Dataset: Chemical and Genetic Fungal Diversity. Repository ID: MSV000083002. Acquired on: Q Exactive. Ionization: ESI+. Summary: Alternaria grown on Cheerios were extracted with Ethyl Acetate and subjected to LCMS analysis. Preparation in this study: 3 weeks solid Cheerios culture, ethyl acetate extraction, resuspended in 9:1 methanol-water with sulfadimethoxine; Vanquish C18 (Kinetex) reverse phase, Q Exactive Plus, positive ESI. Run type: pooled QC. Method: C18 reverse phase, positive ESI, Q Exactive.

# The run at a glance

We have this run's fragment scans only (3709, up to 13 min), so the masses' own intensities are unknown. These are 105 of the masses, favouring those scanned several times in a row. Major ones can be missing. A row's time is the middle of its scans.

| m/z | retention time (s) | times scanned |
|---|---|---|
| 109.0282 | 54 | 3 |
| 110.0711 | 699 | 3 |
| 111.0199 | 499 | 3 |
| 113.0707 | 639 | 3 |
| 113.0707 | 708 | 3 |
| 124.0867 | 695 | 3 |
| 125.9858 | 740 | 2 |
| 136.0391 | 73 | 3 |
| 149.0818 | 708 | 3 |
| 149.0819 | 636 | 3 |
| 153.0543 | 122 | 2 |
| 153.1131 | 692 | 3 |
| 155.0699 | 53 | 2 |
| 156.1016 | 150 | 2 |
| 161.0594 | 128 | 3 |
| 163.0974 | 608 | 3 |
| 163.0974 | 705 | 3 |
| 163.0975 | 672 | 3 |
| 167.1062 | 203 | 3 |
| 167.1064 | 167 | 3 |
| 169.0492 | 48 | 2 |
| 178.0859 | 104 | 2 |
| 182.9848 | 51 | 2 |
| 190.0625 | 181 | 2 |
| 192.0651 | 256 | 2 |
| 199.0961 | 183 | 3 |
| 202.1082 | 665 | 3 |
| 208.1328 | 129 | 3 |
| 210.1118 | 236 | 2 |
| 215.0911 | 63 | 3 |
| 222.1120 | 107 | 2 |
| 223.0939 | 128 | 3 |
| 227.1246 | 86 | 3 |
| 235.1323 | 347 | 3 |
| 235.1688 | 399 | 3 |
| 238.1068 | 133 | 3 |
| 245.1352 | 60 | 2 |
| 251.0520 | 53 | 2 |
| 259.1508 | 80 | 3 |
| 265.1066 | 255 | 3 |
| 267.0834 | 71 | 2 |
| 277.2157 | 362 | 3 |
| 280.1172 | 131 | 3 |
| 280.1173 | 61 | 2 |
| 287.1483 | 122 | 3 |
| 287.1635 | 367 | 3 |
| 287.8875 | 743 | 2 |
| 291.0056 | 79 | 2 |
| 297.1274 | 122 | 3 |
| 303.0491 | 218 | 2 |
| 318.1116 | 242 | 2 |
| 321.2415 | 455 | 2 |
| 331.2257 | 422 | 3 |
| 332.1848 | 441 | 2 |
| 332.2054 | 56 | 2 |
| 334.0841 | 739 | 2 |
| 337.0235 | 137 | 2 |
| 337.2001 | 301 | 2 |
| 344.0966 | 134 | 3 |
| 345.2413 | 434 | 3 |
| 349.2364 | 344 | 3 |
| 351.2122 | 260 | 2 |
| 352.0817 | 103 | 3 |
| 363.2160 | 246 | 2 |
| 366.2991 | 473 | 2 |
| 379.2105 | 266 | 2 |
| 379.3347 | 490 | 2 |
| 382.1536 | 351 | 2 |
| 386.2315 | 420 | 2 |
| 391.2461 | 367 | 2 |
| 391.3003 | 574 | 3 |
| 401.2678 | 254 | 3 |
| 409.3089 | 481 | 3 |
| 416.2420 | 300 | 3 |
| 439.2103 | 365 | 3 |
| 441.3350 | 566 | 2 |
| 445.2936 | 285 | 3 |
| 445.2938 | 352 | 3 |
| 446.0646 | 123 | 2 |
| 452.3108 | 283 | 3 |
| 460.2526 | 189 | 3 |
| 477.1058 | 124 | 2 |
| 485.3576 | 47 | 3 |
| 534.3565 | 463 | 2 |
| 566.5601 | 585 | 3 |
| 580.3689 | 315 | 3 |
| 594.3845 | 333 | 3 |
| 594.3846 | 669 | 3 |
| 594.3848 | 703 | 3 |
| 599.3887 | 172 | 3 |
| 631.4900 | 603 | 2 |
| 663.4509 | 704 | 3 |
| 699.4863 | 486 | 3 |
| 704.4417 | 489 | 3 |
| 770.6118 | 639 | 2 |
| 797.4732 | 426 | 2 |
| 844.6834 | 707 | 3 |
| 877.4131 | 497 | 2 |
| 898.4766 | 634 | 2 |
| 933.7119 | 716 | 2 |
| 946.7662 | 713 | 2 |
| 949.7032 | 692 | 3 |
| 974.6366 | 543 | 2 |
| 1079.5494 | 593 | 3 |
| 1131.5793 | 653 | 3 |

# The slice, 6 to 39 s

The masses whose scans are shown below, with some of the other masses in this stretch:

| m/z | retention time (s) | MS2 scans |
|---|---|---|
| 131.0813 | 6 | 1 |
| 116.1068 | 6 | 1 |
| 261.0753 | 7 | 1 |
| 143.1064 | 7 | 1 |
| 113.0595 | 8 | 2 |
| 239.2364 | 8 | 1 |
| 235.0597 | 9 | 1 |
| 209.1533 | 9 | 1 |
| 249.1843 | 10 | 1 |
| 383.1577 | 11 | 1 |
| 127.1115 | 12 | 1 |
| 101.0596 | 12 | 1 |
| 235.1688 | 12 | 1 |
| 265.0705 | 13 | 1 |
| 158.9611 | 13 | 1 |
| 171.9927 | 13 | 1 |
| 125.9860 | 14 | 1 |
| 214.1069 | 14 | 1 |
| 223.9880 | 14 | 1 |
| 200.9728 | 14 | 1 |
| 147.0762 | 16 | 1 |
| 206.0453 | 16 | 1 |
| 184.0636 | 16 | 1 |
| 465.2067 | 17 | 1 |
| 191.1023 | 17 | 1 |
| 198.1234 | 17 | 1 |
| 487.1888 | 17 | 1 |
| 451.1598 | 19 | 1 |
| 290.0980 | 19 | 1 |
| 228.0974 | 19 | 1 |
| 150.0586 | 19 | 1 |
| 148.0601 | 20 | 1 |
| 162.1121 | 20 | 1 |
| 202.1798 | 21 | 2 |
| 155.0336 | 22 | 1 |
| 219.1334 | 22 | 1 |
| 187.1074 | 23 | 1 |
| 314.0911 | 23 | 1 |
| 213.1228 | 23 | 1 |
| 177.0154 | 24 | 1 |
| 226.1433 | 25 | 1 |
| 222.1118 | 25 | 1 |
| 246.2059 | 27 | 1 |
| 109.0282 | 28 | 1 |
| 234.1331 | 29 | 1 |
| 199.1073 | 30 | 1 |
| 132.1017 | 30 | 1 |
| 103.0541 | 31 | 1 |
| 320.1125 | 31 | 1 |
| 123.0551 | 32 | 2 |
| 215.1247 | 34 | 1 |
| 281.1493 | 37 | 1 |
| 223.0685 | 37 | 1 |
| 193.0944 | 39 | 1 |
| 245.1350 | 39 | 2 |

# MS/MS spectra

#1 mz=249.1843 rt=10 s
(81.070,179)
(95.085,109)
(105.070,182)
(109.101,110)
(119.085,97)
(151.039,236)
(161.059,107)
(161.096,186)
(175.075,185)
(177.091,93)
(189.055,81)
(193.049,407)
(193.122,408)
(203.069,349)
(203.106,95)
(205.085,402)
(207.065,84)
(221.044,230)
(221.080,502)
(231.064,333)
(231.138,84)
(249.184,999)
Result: Best ion formula, uncertain: C16H25O2+.

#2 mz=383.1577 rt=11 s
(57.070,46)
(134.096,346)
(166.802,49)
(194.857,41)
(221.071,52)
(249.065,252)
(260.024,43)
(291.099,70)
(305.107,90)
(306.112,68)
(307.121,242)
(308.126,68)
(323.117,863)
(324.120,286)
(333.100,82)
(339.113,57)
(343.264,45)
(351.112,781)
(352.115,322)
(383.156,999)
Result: By mass alone: 134.096 C9H12N+, 57.070 C4H9+.

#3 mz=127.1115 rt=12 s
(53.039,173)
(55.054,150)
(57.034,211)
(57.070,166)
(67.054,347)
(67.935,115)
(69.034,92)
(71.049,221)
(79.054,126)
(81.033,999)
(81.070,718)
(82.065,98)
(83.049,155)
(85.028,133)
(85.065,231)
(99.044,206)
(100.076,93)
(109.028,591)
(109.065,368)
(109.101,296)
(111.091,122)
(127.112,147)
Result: Likely formula C8H14O ([M+H]+, ion C8H15O+).
Assigned peaks: 53.039: C4H5+ (loss of C4H10O); 55.054: C4H7+ (loss of C4H8O); 57.034: C3H5O+ (loss of C5H10); 57.070: C4H9+ (loss of C4H6O); 67.054: C5H7+ (loss of C3H8O); 69.034: C4H5O+ (loss of C4H10); 71.049: C4H7O+ (loss of C4H8); 79.054: C6H7+; 81.070: C6H9+ (loss of C2H6O); 83.049: C5H7O+ (loss of C3H8); 85.065: C5H9O+ (loss of C3H6); 109.101: C8H13+ (loss of H2O); 127.112: precursor

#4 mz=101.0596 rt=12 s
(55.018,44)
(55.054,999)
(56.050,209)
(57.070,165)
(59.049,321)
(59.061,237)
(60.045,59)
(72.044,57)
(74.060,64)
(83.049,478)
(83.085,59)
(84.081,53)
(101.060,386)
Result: Likely 5-valerolactone, O=C1CCCCO1 or a close isomer (C5H8O2, [M+H]+). Class: Lactones.
Candidates for C5H8O2 [M+H]+, with the chance of each: 5-valerolactone, O=C1CCCCO1 25%; Gamma-Valerolactone, CC1CCC(=O)O1 4%; other 71%
Assigned peaks: 55.018: C3H3O+ (loss of C2H6O); 55.054: C4H7+ (loss of CH2O2); 57.070: C4H9+ (loss of CO2); 59.049: C3H7O+ (loss of C2H2O); 83.049: C5H7O+ (loss of H2O); 101.060: precursor

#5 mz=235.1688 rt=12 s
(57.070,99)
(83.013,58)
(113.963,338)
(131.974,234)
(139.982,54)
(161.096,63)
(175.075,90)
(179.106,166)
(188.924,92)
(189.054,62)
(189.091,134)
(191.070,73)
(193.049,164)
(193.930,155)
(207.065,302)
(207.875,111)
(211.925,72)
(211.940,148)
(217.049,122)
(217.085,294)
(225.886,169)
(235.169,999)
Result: Best ion formula, uncertain: C15H23O2+. Some main peaks are unassigned, so the spectrum may be mixed.

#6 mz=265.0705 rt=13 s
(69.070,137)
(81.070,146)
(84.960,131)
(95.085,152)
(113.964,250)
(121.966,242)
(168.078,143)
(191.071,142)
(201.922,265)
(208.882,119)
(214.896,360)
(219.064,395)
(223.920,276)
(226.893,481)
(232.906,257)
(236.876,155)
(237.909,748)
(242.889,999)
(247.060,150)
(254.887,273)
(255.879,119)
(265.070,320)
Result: Best ion formula, uncertain: C13H13O6+. The call may need more than this one scan. Some main peaks are unassigned, so the spectrum may be mixed.

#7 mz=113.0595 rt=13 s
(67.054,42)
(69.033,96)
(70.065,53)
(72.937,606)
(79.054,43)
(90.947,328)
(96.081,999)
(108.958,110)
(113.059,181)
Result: Composition C6H9O2+; not identified further. A better scan would help confirm this. Some main peaks are unassigned, so the spectrum may be mixed.

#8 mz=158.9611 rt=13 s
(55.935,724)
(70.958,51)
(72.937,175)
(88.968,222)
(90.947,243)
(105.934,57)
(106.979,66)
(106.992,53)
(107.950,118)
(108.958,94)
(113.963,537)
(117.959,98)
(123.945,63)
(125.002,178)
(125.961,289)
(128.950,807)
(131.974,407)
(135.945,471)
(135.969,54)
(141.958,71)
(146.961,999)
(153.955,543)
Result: Likely inorganic or metal-containing ion.

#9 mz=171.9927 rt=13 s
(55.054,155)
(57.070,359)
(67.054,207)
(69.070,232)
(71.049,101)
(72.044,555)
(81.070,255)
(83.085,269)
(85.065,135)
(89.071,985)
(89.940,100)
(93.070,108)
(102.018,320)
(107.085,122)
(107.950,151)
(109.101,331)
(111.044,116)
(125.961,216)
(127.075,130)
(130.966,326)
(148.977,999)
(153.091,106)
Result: Likely inorganic or metal-containing ion. A better scan would help confirm this.

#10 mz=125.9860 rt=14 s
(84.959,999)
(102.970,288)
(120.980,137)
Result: Reads as calcium adduct ion (CaC3H4NO2+).

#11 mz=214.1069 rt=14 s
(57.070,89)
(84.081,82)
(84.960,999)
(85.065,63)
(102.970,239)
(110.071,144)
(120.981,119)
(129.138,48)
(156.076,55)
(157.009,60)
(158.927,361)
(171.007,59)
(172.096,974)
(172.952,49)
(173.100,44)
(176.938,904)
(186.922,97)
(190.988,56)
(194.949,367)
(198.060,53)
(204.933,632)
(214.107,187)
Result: Best ion formula, uncertain: C10H16NO4+. Some main peaks are unassigned, so the spectrum may be mixed.

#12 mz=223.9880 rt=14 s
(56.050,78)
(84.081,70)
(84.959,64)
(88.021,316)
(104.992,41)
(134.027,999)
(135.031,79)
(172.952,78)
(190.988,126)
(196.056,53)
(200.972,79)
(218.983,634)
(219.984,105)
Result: Likely inorganic or metal-containing ion. A better scan would help confirm this.

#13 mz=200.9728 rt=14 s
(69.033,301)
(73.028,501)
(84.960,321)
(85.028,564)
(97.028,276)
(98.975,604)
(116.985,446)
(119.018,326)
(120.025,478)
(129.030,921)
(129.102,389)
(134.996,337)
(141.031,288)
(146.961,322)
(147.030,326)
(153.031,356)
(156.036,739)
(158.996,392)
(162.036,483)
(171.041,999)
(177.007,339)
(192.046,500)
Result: Not annotated.

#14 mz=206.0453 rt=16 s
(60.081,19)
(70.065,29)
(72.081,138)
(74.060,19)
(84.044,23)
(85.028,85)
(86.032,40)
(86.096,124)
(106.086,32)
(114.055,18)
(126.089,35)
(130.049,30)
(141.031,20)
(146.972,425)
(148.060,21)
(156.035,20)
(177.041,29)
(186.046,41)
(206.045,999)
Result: Likely formula C5H13NO4S ([M+Na]+, ion C5H13NNaO4S+). A better scan would help confirm this.
Candidates for C5H13NO4S [M+Na]+, with the chance of each: choline sulfate, C[N+](C)(C)CCOS(=O)(=O)[O-] 11%; other 89%
Assigned peaks: 60.081: C3H10N+; 70.065: C4H8N+; 72.081: C4H10N+; 74.060: C3H8NO+; 84.044: C4H6NO+; 85.028: C4H5O2+; 86.096: C5H12N+; 106.086: C4H12NO2+ (loss of CHNaO2S); 114.055: C5H8NO2+; 126.089: C5H13NNaO+ (loss of SO3); 130.049: C5H8NO3+; 146.972: C2H4NaO4S+ (loss of C3H9N); 148.060: C5H10NO4+; 206.045: precursor

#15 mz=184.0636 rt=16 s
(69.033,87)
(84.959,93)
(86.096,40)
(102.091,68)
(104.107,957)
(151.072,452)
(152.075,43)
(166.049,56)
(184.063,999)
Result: Elutes with scan 14, and the two masses fit one molecule, C5H13NO4S, as [M+Na]+ there and [M+H]+ here. [M+H]+ of C5H13NO4S; best candidate, uncertain: choline sulfate, C[N+](C)(C)CCOS(=O)(=O)[O-]. Class: Organic sulfuric acids and derivatives. A better scan would help confirm this.
Candidates for C5H13NO4S [M+H]+, with the chance of each: choline sulfate, C[N+](C)(C)CCOS(=O)(=O)[O-] 66%; other 34%
Assigned peaks: 69.033: C4H5O+; 86.096: C5H12N+ (loss of H2O4S); 102.091: C5H12NO+ (loss of H2O3S); 104.107: C5H14NO+ (loss of SO3); 184.063: precursor

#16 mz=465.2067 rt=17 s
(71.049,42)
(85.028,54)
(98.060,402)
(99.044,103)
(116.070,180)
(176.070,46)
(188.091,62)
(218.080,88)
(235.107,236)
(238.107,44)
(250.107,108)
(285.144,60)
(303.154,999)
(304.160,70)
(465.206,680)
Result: [M+H]+ of C19H32N2O11; a weak lead is COC1=C(NC(CCC(N)=O)COC2OC(CO)C(O)C(O)C2O)CC(O)(CO)CC1=O or something close to it.
Candidates for C19H32N2O11 [M+H]+, with the chance of each: COC1=C(NC(CCC(N)=O)COC2OC(CO)C(O)C(O)C2O)CC(O)(CO)CC1=O 26%; COC1=C(NC(CCC(N)=O)COC2C(CO)OC(O)C(O)C2O)CC(O)(CO)CC1=O 13%; other 61%
Assigned peaks: 71.049: C4H7O+; 85.028: C4H5O2+; 98.060: C5H8NO+; 99.044: C5H7O2+; 116.070: C5H10NO2+; 176.070: C10H10NO2+; 188.091: C8H14NO4+; 218.080: C12H12NO3+; 235.107: C12H15N2O3+; 238.107: C12H16NO4+; 250.107: C13H16NO4+; 285.144: C13H21N2O5+; 303.154: C13H23N2O6+; 465.206: precursor

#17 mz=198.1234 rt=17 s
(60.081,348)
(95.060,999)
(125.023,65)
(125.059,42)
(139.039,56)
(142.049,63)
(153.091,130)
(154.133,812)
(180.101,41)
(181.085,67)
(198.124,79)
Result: [M+H]+ of C9H15N3O2; best candidate, uncertain: Hercynine, C[N+](C)(C)C(Cc1cnc[nH]1)C(=O)[O-]. Class: Carboxylic acids and derivatives.
Candidates for C9H15N3O2 [M+H]+, with the chance of each: Hercynine, C[N+](C)(C)C(Cc1cnc[nH]1)C(=O)[O-] 68%; other 32%
Assigned peaks: 60.081: C3H10N+; 95.060: C5H7N2+; 125.059: C7H9O2+ (loss of C2H7N3); 154.133: C8H16N3+ (loss of CO2); 198.124: precursor

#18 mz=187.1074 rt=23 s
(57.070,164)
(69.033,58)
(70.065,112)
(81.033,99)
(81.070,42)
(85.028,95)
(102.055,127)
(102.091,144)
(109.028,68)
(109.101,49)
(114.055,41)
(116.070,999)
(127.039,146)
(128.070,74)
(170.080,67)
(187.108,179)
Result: Likely formula C8H14N2O3 ([M+H]+, ion C8H15N2O3+). Class: Carboxylic acids and derivatives.
Candidates for C8H14N2O3 [M+H]+, with the chance of each: Alanyl-proline, CC(N)C(=O)N1CCCC1C(=O)O 34%; 1-[2-(methylamino)acetyl]pyrrolidine-2-carboxylic acid, CNCC(=O)N1CCCC1C(=O)O 3%; other 63%
Assigned peaks: 57.070: C4H9+; 69.033: C4H5O+; 70.065: C4H8N+; 81.033: C5H5O+; 81.070: C6H9+; 85.028: C4H5O2+; 102.055: C4H8NO2+ (loss of C4H7NO); 102.091: C5H12NO+ (loss of C3H3NO2); 109.028: C6H5O2+; 114.055: C5H8NO2+ (loss of C3H7NO); 116.070: C5H10NO2+ (loss of C3H5NO); 127.039: C6H7O3+ (loss of C2H8N2); 128.070: C6H10NO2+ (loss of C2H5NO); 170.080: C8H12NO3+ (loss of NH3); 187.108: precursor

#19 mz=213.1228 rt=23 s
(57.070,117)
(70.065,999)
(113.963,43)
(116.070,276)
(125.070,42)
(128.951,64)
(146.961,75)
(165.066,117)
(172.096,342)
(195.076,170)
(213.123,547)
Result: Composition C10H17N2O3+; not identified further. Class: Carboxylic acids and derivatives.
Assigned peaks: 57.070: C4H9+; 70.065: C4H8N+; 116.070: C5H10NO2+ (loss of C5H7NO); 125.070: C6H9N2O+ (loss of C4H8O2); 165.066: C8H9N2O2+; 172.096: C8H14NO3+ (loss of C2H3N); 213.123: precursor

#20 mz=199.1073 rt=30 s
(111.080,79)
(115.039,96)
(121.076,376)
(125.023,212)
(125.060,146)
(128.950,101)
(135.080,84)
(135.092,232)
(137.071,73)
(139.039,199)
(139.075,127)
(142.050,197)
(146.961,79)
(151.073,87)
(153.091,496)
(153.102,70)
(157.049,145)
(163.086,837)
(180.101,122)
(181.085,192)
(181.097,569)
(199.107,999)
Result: Likely formula C9H14N2O3 ([M+H]+, ion C9H15N2O3+).
Candidates for C9H14N2O3 [M+H]+, with the chance of each: 2-Methyl-3-(2',3',4'-trihydroxybutyl)pyrazine, Cc1nccnc1CC(O)C(O)CO 44%; 4-(6-methylpyrazin-2-yl)butane-1,2,3-triol, Cc1cncc(CC(O)C(O)CO)n1 11%; other 45%
Assigned peaks: 111.080: C7H11O+ (loss of C2H4N2O2); 115.039: C5H7O3+ (loss of C4H8N2); 121.076: C7H9N2+ (loss of C2H6O3); 125.023: C6H5O3+ (loss of C3H10N2); 125.060: C7H9O2+ (loss of C2H6N2O); 135.092: C8H11N2+ (loss of CH2O2 + H2O); 137.071: C7H9N2O+ (loss of C2H6O2); 139.039: C7H7O3+ (loss of C2H8N2); 139.075: C8H11O2+ (loss of CH4N2O); 142.050: C6H8NO3+ (loss of C3H7N); 153.102: C8H13N2O+ (loss of CH2O2); 163.086: C9H11N2O+ (loss of 2 H2O); 181.097: C9H13N2O2+ (loss of H2O); 199.107: precursor

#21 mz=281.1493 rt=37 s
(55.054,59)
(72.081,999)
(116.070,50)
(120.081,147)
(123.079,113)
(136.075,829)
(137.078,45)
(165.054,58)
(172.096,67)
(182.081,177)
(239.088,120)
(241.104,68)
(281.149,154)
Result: Tentative: Val-Tyr (C14H20N2O4, [M+H]+), CC(C)C(N)C(=O)NC(Cc1ccc(O)cc1)C(=O)O, or a close isomer. The isomer Tyrosyl-Valine (CC(C)C(NC(=O)C(N)Cc1ccc(O)cc1)C(=O)O) fits about as well. Class: Organic acids and derivatives / Carboxylic acids and derivatives.
Assigned peaks: 55.054: C4H7+; 72.081: C4H10N+; 136.075: C8H10NO+; 165.054: C9H9O3+; 182.081: C9H12NO3+ (loss of C5H9NO); 281.149: precursor

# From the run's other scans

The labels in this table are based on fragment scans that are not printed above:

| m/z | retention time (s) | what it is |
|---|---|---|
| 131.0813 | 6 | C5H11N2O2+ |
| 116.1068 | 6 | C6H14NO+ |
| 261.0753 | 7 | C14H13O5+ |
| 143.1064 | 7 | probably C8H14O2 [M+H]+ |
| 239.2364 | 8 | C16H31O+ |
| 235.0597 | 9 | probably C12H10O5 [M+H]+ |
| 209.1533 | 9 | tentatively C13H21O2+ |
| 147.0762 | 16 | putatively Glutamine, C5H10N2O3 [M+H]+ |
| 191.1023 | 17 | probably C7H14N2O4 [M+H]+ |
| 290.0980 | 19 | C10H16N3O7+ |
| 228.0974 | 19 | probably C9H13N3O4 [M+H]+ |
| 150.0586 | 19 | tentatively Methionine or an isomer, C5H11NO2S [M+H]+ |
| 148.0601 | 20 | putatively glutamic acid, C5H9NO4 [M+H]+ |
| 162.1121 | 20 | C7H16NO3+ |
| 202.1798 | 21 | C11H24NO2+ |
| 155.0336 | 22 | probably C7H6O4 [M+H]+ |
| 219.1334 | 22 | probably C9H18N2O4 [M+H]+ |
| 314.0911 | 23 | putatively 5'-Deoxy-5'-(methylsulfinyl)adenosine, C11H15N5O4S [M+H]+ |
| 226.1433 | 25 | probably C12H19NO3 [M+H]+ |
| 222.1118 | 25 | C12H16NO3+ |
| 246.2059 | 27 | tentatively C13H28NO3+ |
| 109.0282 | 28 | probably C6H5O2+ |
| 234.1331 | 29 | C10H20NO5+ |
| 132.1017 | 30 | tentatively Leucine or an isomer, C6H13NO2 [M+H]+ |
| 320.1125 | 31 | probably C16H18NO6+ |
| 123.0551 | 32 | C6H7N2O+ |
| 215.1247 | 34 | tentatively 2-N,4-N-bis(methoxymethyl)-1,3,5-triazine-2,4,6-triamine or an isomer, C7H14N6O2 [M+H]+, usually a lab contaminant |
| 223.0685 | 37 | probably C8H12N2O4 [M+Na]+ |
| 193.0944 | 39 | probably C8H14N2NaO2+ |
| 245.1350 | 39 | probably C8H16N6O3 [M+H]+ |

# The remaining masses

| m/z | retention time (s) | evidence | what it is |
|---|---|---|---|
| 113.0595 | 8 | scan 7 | probably C6H9O2+ (the spectrum may be mixed) |
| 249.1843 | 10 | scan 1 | tentatively C16H25O2+ |
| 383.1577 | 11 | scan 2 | no label |
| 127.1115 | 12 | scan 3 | probably C8H14O [M+H]+ |
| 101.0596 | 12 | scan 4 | likely 5-valerolactone or an isomer, C5H8O2 [M+H]+ |
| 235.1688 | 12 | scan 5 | tentatively C15H23O2+ (the spectrum may be mixed) |
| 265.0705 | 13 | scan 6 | tentatively C13H13O6+ (the spectrum may be mixed) |
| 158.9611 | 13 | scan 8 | probably an inorganic or metal-containing ion |
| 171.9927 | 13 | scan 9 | probably an inorganic or metal-containing ion |
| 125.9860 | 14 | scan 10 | probably a calcium adduct ion |
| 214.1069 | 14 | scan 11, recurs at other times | tentatively C10H16NO4+ (the spectrum may be mixed) (perhaps background, or a peak's tail) |
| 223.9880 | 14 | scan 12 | probably an inorganic or metal-containing ion |
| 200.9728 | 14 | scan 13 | no label |
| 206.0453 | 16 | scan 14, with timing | probably [M+Na]+ of the molecule that gives 184.0636 (tentatively choline sulfate) |
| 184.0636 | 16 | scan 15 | tentatively choline sulfate, C5H13NO4S [M+H]+ |
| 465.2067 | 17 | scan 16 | tentatively COC1=C(NC(CCC(N)=O)COC2OC(CO)C(O)C(O)C2O)CC(O)(CO)CC1=O or an isomer, C19H32N2O11 [M+H]+ |
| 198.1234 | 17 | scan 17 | tentatively Hercynine, C9H15N3O2 [M+H]+ |
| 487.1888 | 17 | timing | probably [M+Na]+ of the molecule that gives 465.2067 (C19H32N2O11) |
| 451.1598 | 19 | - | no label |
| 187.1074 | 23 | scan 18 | probably C8H14N2O3 [M+H]+ |
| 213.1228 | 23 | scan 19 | C10H17N2O3+ |
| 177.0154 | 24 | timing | probably [M+Na]+ of the molecule that gives 155.0336 (C7H6O4) |
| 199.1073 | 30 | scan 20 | probably C9H14N2O3 [M+H]+ |
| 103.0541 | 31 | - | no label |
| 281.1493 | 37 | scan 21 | tentatively Val-Tyr or an isomer, C14H20N2O4 [M+H]+ |

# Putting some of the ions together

- At 16 s, 2 masses probably come from one molecule, tentatively choline sulfate (C5H13NO4S): 184.0636 [M+H]+ and 206.0453 [M+Na]+.
- At 17 s, 2 masses probably come from one molecule, tentatively COC1=C(NC(CCC(N)=O)COC2OC(CO)C(O)C(O)C2O)CC(O)(CO)CC1=O or an isomer (C19H32N2O11): 465.2067 [M+H]+ and 487.1888 [M+Na]+.
- At 22 s, 2 masses probably come from one molecule, C7H6O4: 155.0336 [M+H]+ and 177.0154 [M+Na]+.